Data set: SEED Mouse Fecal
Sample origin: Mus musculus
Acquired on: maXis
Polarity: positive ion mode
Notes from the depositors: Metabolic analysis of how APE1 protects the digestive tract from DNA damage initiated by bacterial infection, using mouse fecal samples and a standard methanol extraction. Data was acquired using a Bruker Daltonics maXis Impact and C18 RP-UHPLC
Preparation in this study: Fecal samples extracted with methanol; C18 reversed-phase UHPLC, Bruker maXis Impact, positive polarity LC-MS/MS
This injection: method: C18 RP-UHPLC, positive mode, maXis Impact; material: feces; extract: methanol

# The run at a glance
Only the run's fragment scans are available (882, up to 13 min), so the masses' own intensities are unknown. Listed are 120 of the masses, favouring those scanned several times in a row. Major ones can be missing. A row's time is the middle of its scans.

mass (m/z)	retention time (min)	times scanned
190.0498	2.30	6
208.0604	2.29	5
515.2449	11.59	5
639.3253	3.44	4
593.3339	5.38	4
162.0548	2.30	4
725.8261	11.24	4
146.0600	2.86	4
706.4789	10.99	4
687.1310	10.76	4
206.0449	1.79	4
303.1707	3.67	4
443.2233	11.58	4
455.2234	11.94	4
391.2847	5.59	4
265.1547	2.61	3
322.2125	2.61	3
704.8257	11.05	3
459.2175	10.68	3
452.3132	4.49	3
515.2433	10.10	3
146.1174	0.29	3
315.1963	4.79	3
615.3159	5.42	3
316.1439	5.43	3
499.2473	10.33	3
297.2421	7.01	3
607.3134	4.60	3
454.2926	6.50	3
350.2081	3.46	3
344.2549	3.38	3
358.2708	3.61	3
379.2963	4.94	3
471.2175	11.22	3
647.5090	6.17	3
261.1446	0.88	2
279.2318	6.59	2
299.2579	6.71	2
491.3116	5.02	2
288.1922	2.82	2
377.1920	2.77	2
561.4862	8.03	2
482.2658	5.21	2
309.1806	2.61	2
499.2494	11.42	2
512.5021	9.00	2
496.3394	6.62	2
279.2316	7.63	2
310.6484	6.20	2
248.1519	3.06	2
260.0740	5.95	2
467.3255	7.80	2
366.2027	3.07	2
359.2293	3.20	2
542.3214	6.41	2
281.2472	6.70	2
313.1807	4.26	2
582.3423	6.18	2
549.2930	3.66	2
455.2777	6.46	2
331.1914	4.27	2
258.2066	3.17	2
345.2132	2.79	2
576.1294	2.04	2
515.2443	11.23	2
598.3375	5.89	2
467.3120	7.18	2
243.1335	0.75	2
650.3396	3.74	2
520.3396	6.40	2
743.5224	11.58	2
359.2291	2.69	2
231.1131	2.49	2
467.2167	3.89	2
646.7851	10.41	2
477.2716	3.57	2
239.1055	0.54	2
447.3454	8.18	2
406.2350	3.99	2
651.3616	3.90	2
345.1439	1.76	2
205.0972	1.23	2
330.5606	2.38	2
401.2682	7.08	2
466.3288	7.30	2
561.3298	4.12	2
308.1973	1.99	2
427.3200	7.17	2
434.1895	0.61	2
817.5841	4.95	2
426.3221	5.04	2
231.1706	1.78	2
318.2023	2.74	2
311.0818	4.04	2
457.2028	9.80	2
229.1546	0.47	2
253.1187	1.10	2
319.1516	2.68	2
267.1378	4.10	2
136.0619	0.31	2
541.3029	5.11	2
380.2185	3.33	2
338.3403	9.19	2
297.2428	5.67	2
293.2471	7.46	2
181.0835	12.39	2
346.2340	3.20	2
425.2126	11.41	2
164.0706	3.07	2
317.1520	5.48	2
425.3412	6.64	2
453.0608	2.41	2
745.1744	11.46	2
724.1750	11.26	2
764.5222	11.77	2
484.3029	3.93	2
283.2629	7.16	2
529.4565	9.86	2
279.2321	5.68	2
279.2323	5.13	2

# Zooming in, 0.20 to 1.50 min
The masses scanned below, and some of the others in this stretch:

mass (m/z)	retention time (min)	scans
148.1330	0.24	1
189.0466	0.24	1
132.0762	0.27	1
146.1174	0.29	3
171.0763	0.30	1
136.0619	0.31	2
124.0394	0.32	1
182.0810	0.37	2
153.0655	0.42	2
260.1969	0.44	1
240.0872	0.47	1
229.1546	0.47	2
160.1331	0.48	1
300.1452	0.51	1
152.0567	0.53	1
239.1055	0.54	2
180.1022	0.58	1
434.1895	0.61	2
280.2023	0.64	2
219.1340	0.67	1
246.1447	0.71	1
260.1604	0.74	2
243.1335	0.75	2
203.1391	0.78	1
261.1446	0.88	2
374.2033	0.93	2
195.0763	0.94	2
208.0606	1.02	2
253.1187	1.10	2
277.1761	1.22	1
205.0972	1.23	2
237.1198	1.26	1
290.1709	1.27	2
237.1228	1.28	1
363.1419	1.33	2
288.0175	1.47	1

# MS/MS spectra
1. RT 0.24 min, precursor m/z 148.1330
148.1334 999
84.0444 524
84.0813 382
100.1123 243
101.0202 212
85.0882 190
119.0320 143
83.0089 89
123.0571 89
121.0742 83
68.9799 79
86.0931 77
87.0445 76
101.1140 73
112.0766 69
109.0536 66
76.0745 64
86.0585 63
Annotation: Tentative composition C7H18NO2+.

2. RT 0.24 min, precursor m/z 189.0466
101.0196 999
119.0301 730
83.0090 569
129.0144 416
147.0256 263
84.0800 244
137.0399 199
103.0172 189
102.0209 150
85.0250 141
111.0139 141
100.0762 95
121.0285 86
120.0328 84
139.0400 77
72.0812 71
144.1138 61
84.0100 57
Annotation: Unknown.

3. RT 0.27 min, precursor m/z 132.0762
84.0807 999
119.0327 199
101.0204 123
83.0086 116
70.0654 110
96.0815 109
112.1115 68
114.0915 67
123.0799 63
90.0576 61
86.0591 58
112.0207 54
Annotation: Probably not a sample metabolite as such: magnesium adduct ion, MgC6H13Na+. This scan alone may not settle the call. Confidence 0.69.

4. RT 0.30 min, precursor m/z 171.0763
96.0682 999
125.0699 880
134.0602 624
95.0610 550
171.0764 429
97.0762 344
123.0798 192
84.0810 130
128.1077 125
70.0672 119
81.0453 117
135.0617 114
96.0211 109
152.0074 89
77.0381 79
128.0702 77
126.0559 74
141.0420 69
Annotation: C7H11N2O3+; most likely C7H10N2O3 as [M+H]+. No structure assigned. Confidence 0.93.
Peak assignments:
- m/z 77.0381 C6H5+
- m/z 81.0453 C4H5N2+
- m/z 84.0810 C5H10N+
- m/z 95.0610 C5H7N2+
- m/z 96.0211 C5H4O2+•
- m/z 97.0762 C5H9N2+
- m/z 125.0699 C6H9N2O+
- m/z 128.0702 C6H10NO2+
- m/z 171.0764 C7H11N2O3+ precursor
Structure candidates for C7H10N2O3 [M+H]+, most likely first:
- 16% 1-methyl-5-imidazolelactic acid, Cn1cncc1CC(O)C(=O)O
- 3% 2-hydroxy-3-(1-methylimidazol-4-yl)propanoic acid, Cn1cnc(CC(O)C(=O)O)c1
- 81% something else

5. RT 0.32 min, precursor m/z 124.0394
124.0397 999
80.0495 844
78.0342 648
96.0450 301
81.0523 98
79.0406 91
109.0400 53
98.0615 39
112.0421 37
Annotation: Likely nicotinic acid, O=C(O)c1cccnc1 (C6H5NO2, [M+H]+). Confidence 0.89. Class: Pyridines and derivatives.
Peak assignments:
- m/z 78.0342 C5H4N+
- m/z 80.0495 C5H6N+
- m/z 96.0450 C5H6NO+
- m/z 124.0397 C6H6NO2+ precursor
Structure candidates for C6H5NO2 [M+H]+, most likely first:
- 89% nicotinic acid, O=C(O)c1cccnc1
- 11% something else

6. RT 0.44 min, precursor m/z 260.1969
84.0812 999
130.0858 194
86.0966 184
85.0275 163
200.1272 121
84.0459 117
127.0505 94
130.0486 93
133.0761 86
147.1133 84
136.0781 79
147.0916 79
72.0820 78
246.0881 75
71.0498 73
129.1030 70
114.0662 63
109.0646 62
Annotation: C12H26N3O3+; most likely C12H25N3O3 as [M+H]+. No structure assigned. Confidence 0.76. Class: Carboxylic acids and derivatives.
Peak assignments:
- m/z 71.0498 C4H7O+
- m/z 84.0812 C5H10N+
- m/z 85.0275 C4H5O2+
- m/z 86.0966 C5H12N+
- m/z 109.0646 C7H9O+
- m/z 114.0662 C4H8N3O+
- m/z 127.0505 C5H7N2O2+
- m/z 129.1030 C6H13N2O+
- m/z 130.0858 C6H12NO2+
- m/z 133.0761 C8H9N2+
- m/z 147.0916 C9H11N2+
- m/z 147.1133 C6H15N2O2+
- m/z 200.1272 C10H18NO3+

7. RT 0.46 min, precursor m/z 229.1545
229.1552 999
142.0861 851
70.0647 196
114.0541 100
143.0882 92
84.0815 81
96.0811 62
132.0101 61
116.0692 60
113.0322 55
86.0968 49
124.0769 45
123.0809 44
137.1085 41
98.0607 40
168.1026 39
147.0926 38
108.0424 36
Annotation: Tentatively Tmap, CC(C(=O)N1CCCC1C(=O)[O-])[N+](C)(C)C (C11H21N2O3, [M]+). Confidence 0.56.
Peak assignments:
- m/z 70.0647 C4H8N+
- m/z 84.0815 C5H10N+
- m/z 86.0968 C5H12N+
- m/z 96.0811 C6H10N+
- m/z 98.0607 C5H8NO+
- m/z 114.0541 C5H8NO2+
- m/z 123.0809 C8H11O+
- m/z 142.0861 C7H12NO2+
- m/z 168.1026 C9H14NO2+
- m/z 229.1552 C11H21N2O3+ precursor
Structure candidates for C11H20N2O3 [M]+, most likely first:
- 56% Tmap, CC(C(=O)N1CCCC1C(=O)[O-])[N+](C)(C)C
- 44% something else

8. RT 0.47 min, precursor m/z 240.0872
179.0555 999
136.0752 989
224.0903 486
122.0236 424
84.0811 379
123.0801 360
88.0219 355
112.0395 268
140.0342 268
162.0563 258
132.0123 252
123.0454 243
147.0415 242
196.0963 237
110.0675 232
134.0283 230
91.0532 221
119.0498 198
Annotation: Tentative composition C11H14NO5+.

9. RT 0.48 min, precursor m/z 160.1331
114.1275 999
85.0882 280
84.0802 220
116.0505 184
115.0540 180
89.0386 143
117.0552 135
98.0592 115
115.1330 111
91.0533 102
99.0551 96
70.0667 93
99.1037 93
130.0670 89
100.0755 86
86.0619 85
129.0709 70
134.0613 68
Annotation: Ion formula C8H18NO2+; adduct and structure open. Confidence 0.97. Class: Carboxylic acids and derivatives. This scan alone may not settle the call.
Peak assignments:
- m/z 84.0802 C5H10N+
- m/z 98.0592 C5H8NO+
- m/z 100.0755 C5H10NO+
- m/z 114.1275 C7H16N+

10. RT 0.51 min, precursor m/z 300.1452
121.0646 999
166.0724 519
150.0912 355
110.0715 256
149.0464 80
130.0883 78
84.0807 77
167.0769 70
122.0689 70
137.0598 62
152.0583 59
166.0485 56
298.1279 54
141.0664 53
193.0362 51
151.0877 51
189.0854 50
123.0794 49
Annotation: Tentative composition C14H22NO6+. This scan alone may not settle the call. Confidence 0.88.
Peak assignments:
- m/z 84.0807 C5H10N+
- m/z 121.0646 C8H9O+
- m/z 123.0794 C8H11O+
- m/z 137.0598 C8H9O2+
- m/z 150.0912 C9H12NO+

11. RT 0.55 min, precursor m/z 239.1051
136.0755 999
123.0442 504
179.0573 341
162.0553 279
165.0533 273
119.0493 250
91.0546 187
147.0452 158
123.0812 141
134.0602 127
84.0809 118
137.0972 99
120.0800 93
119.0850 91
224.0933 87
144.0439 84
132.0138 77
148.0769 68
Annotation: Tentatively Gly-Tyr, NCC(=O)NC(Cc1ccc(O)cc1)C(=O)O or a related isomer (C11H14N2O4, [M+H]+). Confidence 0.63.
Peak assignments:
- m/z 84.0809 C5H10N+
- m/z 91.0546 C7H7+
- m/z 119.0493 C8H7O+
- m/z 119.0850 C9H11+
- m/z 120.0800 C8H10N+
- m/z 123.0442 C7H7O2+
- m/z 123.0812 C8H11O+
- m/z 134.0602 C8H8NO+
- m/z 136.0755 C8H10NO+
- m/z 144.0439 C9H6NO+
- m/z 162.0553 C9H8NO2+
- m/z 179.0573 C9H9NO3+•

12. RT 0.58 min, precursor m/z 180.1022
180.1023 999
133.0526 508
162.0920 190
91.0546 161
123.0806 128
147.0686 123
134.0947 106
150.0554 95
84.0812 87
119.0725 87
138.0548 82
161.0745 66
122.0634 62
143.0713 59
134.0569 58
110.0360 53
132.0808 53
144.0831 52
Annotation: C10H14NO2+; most likely C10H13NO2 as [M+H]+. No structure assigned. This scan alone may not settle the call. Confidence 0.89.
Peak assignments:
- m/z 84.0812 C5H10N+
- m/z 91.0546 C7H7+
- m/z 110.0360 C6H6O2+•
- m/z 119.0725 C8H9N+•
- m/z 123.0806 C8H11O+
- m/z 132.0808 C9H10N+
- m/z 133.0526 C8H7NO+•
- m/z 138.0548 C7H8NO2+
- m/z 147.0686 C9H9NO+•
- m/z 150.0554 C8H8NO2+
- m/z 162.0920 C10H12NO+
- m/z 180.1023 C10H14NO2+ precursor

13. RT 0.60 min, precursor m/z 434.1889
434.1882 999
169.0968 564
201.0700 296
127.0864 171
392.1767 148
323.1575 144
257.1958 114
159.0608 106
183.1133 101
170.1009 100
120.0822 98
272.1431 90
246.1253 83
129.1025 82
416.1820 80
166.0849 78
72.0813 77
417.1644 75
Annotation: C17H32N5O4S2+; most likely C17H31N5O4S2 as [M+H]+. No structure assigned. This scan alone may not settle the call. Confidence 0.81.
Peak assignments:
- m/z 72.0813 C4H10N+
- m/z 127.0864 C6H11N2O+
- m/z 129.1025 C6H13N2O+
- m/z 166.0849 C7H10N4O+•
- m/z 169.0968 C8H13N2O2+
- m/z 183.1133 C9H15N2O2+
- m/z 257.1958 C12H25N4O2+
- m/z 272.1431 C12H22N3O2S+
- m/z 323.1575 C12H27N4O2S2+
- m/z 392.1767 C15H30N5O3S2+
- m/z 417.1644 C17H29N4O4S2+
- m/z 434.1882 C17H32N5O4S2+ precursor

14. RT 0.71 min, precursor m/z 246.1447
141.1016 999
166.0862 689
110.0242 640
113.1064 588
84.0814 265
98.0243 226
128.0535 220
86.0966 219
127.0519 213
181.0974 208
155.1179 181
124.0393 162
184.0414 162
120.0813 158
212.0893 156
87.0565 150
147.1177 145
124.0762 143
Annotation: Tentatively Asn-Leu, CC(C)CC(NC(=O)C(N)CC(N)=O)C(=O)O or a related isomer (C10H19N3O4, [M+H]+). Confidence 0.53. Class: Carboxylic acids and derivatives.
Peak assignments:
- m/z 84.0814 C5H10N+
- m/z 86.0966 C5H12N+
- m/z 98.0243 C4H4NO2+
- m/z 110.0242 C5H4NO2+
- m/z 113.1064 C6H13N2+
- m/z 120.0813 C8H10N+
- m/z 124.0393 C6H6NO2+
- m/z 124.0762 C7H10NO+
- m/z 141.1016 C7H13N2O+
- m/z 155.1179 C8H15N2O+
- m/z 166.0862 C9H12NO2+
- m/z 181.0974 C9H13N2O2+

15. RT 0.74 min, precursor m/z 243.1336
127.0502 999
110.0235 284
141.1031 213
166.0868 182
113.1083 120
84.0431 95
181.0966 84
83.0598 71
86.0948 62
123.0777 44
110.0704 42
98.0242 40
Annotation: Tentative composition C11H19N2O4+. Confidence 0.66.
Peak assignments:
- m/z 83.0598 C4H7N2+
- m/z 98.0242 C4H4NO2+
- m/z 110.0235 C5H4NO2+
- m/z 127.0502 C5H7N2O2+
- m/z 141.1031 C7H13N2O+
- m/z 166.0868 C9H12NO2+
- m/z 181.0966 C9H13N2O2+

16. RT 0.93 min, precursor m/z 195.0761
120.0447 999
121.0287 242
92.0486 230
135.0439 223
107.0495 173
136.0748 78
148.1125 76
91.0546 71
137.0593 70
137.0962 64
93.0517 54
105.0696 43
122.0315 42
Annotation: Likely 4-Aminohippuric acid, Nc1ccc(C(=O)NCC(=O)O)cc1 (C9H10N2O3, [M+H]+). Confidence 0.78. Class: Benzene and substituted derivatives.
Peak assignments:
- m/z 91.0546 C7H7+
- m/z 92.0486 C6H6N+ (*c1ccc(N)cc1)
- m/z 105.0696 C8H9+
- m/z 107.0495 C7H7O+
- m/z 120.0447 C7H6NO+ (*C(=O)c1ccc(N)cc1)
- m/z 121.0287 C7H5O2+
- m/z 135.0439 C8H7O2+
- m/z 136.0748 C8H10NO+
- m/z 137.0593 C8H9O2+
Structure candidates for C9H10N2O3 [M+H]+, most likely first:
- 78% 4-Aminohippuric acid, Nc1ccc(C(=O)NCC(=O)O)cc1
- 22% something else

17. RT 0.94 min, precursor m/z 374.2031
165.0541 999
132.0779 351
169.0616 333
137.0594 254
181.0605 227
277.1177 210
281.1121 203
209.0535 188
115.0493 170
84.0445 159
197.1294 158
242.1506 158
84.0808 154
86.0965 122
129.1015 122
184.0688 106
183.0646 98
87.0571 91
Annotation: C15H28N5O6+; most likely C15H27N5O6 as [M+H]+. No structure assigned. This scan alone may not settle the call. Confidence 0.85.
Peak assignments:
- m/z 84.0445 C4H6NO+
- m/z 84.0808 C5H10N+
- m/z 86.0965 C5H12N+
- m/z 115.0493 C4H7N2O2+
- m/z 129.1015 C6H13N2O+
- m/z 137.0594 C8H9O2+
- m/z 165.0541 C9H9O3+
- m/z 169.0616 C7H9N2O3+
- m/z 181.0605 C8H9N2O3+
- m/z 183.0646 C9H11O4+
- m/z 197.1294 C10H17N2O2+
- m/z 242.1506 C11H20N3O3+
- m/z 277.1177 C14H17N2O4+
- m/z 281.1121 C13H17N2O5+
Structure candidates for C15H27N5O6 [M+H]+, most likely first:
- 16% Asn-Gln-Ile, CCC(C)C(NC(=O)C(CCC(N)=O)NC(=O)C(N)CC(N)=O)C(=O)O
- 9% Asn-Gln-Leu, CC(C)CC(NC(=O)C(CCC(N)=O)NC(=O)C(N)CC(N)=O)C(=O)O
- 75% something else

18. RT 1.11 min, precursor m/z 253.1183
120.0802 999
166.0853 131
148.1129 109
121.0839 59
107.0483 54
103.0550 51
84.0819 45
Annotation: Tentatively Ser-phe, NC(CO)C(=O)NC(Cc1ccccc1)C(=O)O or a related isomer (C12H16N2O4, [M+H]+). Confidence 0.65. Class: Carboxylic acids and derivatives.
Peak assignments:
- m/z 103.0550 C8H7+
- m/z 107.0483 C7H7O+
- m/z 120.0802 C8H10N+
- m/z 148.1129 C10H14N+
- m/z 166.0853 C9H12NO2+
Structure candidates for C12H16N2O4 [M+H]+, most likely first:
- 38% Ser-phe, NC(CO)C(=O)NC(Cc1ccccc1)C(=O)O
- 3% H-Phe-Ser-OH, NC(Cc1ccccc1)C(=O)NC(CO)C(=O)O
- 59% something else

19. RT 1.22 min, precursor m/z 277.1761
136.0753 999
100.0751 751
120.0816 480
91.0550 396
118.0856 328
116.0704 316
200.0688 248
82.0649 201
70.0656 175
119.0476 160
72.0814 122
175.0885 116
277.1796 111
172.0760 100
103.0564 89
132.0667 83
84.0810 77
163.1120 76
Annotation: C12H25N2O5+; most likely C12H24N2O5 as [M+H]+. No structure assigned. Confidence 0.86. Class: Carboxylic acids and derivatives. This scan alone may not settle the call.
Peak assignments:
- m/z 70.0656 C4H8N+
- m/z 72.0814 C4H10N+
- m/z 82.0649 C5H8N+
- m/z 84.0810 C5H10N+
- m/z 91.0550 C7H7+
- m/z 100.0751 C5H10NO+
- m/z 116.0704 C5H10NO2+
- m/z 118.0856 C5H12NO2+
- m/z 120.0816 C8H10N+
- m/z 136.0753 C8H10NO+
- m/z 163.1120 C11H15O+

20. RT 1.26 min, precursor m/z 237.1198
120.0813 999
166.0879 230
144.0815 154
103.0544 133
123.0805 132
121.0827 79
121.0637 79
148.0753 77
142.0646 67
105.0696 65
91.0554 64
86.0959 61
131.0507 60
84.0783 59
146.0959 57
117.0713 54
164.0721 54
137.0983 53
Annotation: Low-mass fragments fit 123.0805 C8H11O+, 86.0959 C5H12N+.

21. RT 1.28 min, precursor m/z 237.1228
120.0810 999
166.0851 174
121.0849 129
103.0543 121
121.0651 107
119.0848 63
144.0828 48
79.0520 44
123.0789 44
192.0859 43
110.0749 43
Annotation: Tentatively Ala-phe, CC(N)C(=O)NC(Cc1ccccc1)C(=O)O or a related isomer (C12H16N2O3, [M+H]+). This scan alone may not settle the call. Confidence 0.56.
Peak assignments:
- m/z 103.0543 C8H7+
- m/z 119.0848 C9H11+
- m/z 120.0810 C8H10N+
- m/z 121.0651 C8H9O+
Structure candidates for C12H16N2O3 [M+H]+, most likely first:
- 36% Ala-phe, CC(N)C(=O)NC(Cc1ccccc1)C(=O)O
- 8% beta-Ala-Phe, NCCC(=O)NC(Cc1ccccc1)C(=O)O
- 56% something else

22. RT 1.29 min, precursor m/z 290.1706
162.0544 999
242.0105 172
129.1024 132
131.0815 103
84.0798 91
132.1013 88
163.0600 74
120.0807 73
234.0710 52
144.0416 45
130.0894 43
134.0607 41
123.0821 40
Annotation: C12H24N3O5+; most likely C12H23N3O5 as [M+H]+. No structure assigned. Confidence 0.79.
Peak assignments:
- m/z 84.0798 C5H10N+
- m/z 120.0807 C8H10N+
- m/z 129.1024 C6H13N2O+
- m/z 131.0815 C5H11N2O2+
- m/z 132.1013 C6H14NO2+
- m/z 134.0607 C8H8NO+
- m/z 162.0544 C9H8NO2+
Structure candidates for C12H23N3O5 [M+H]+, most likely first:
- 6% Ser-Ala-Ile, CCC(C)C(NC(=O)C(C)NC(=O)C(N)CO)C(=O)O
- 5% Ser-Ala-Leu, CC(C)CC(NC(=O)C(C)NC(=O)C(N)CO)C(=O)O
- 89% something else

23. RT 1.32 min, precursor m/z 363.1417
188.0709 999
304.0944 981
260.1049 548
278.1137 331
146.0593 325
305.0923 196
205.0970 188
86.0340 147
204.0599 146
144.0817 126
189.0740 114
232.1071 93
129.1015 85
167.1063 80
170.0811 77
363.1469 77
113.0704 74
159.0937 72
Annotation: Low-mass fragments fit 113.0704 C5H9N2O+.

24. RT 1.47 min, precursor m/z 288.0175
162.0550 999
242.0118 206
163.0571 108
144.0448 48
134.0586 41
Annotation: C10H10NO7S+; most likely C10H9NO7S as [M+H]+. No structure assigned. Confidence 0.96.
Peak assignments:
- m/z 144.0448 C9H6NO+
- m/z 162.0550 C9H8NO2+
- m/z 242.0118 C9H8NO5S+
Structure candidates for C10H9NO7S [M+H]+, most likely first:
- 17% O=C(O)CC1C(=O)Nc2ccc(OS(=O)(=O)O)cc21 (in silico)
- 83% something else

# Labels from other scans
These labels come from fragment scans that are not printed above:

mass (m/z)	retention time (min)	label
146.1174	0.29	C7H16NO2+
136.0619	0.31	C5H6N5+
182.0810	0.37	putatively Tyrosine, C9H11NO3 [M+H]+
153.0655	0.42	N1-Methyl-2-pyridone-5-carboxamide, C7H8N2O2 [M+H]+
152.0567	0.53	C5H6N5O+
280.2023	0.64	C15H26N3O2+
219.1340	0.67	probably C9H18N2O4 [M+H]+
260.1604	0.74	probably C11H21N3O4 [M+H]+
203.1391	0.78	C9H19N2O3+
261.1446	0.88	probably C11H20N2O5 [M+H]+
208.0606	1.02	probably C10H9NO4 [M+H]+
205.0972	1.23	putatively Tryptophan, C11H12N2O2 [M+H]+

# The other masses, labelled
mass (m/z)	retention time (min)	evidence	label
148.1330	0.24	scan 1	tentatively C7H18NO2+
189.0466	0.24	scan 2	unlabelled
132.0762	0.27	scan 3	probably a magnesium adduct ion
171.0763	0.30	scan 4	probably C7H10N2O3 [M+H]+
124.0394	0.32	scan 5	likely nicotinic acid, C6H5NO2 [M+H]+
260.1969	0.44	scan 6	probably C12H25N3O3 [M+H]+
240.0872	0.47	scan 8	tentatively C11H14NO5+
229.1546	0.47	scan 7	tentatively Tmap, C11H21N2O3 [M]+
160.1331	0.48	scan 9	probably C8H18NO2+
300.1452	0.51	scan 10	tentatively C14H22NO6+
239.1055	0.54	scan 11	tentatively Gly-Tyr or an isomer, C11H14N2O4 [M+H]+
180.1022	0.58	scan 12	probably C10H13NO2 [M+H]+
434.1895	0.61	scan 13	probably C17H31N5O4S2 [M+H]+
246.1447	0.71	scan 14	tentatively Asn-Leu or an isomer, C10H19N3O4 [M+H]+
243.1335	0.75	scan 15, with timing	probably [M+H-NH3]+ of the molecule that gives 260.1604 (C11H21N3O4)
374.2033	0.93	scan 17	probably C15H27N5O6 [M+H]+
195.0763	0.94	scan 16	likely 4-Aminohippuric acid, C9H10N2O3 [M+H]+
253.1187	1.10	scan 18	tentatively Ser-phe or an isomer, C12H16N2O4 [M+H]+
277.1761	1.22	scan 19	probably C12H24N2O5 [M+H]+
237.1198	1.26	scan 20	unlabelled
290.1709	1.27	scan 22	probably C12H23N3O5 [M+H]+
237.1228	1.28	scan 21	tentatively Ala-phe or an isomer, C12H16N2O3 [M+H]+
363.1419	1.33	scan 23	unlabelled
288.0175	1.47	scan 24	probably C10H9NO7S [M+H]+

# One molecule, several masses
- At 0.74 min, 2 masses probably come from one molecule, C11H21N3O4: 260.1604 [M+H]+ and 243.1335 [M+H-NH3]+.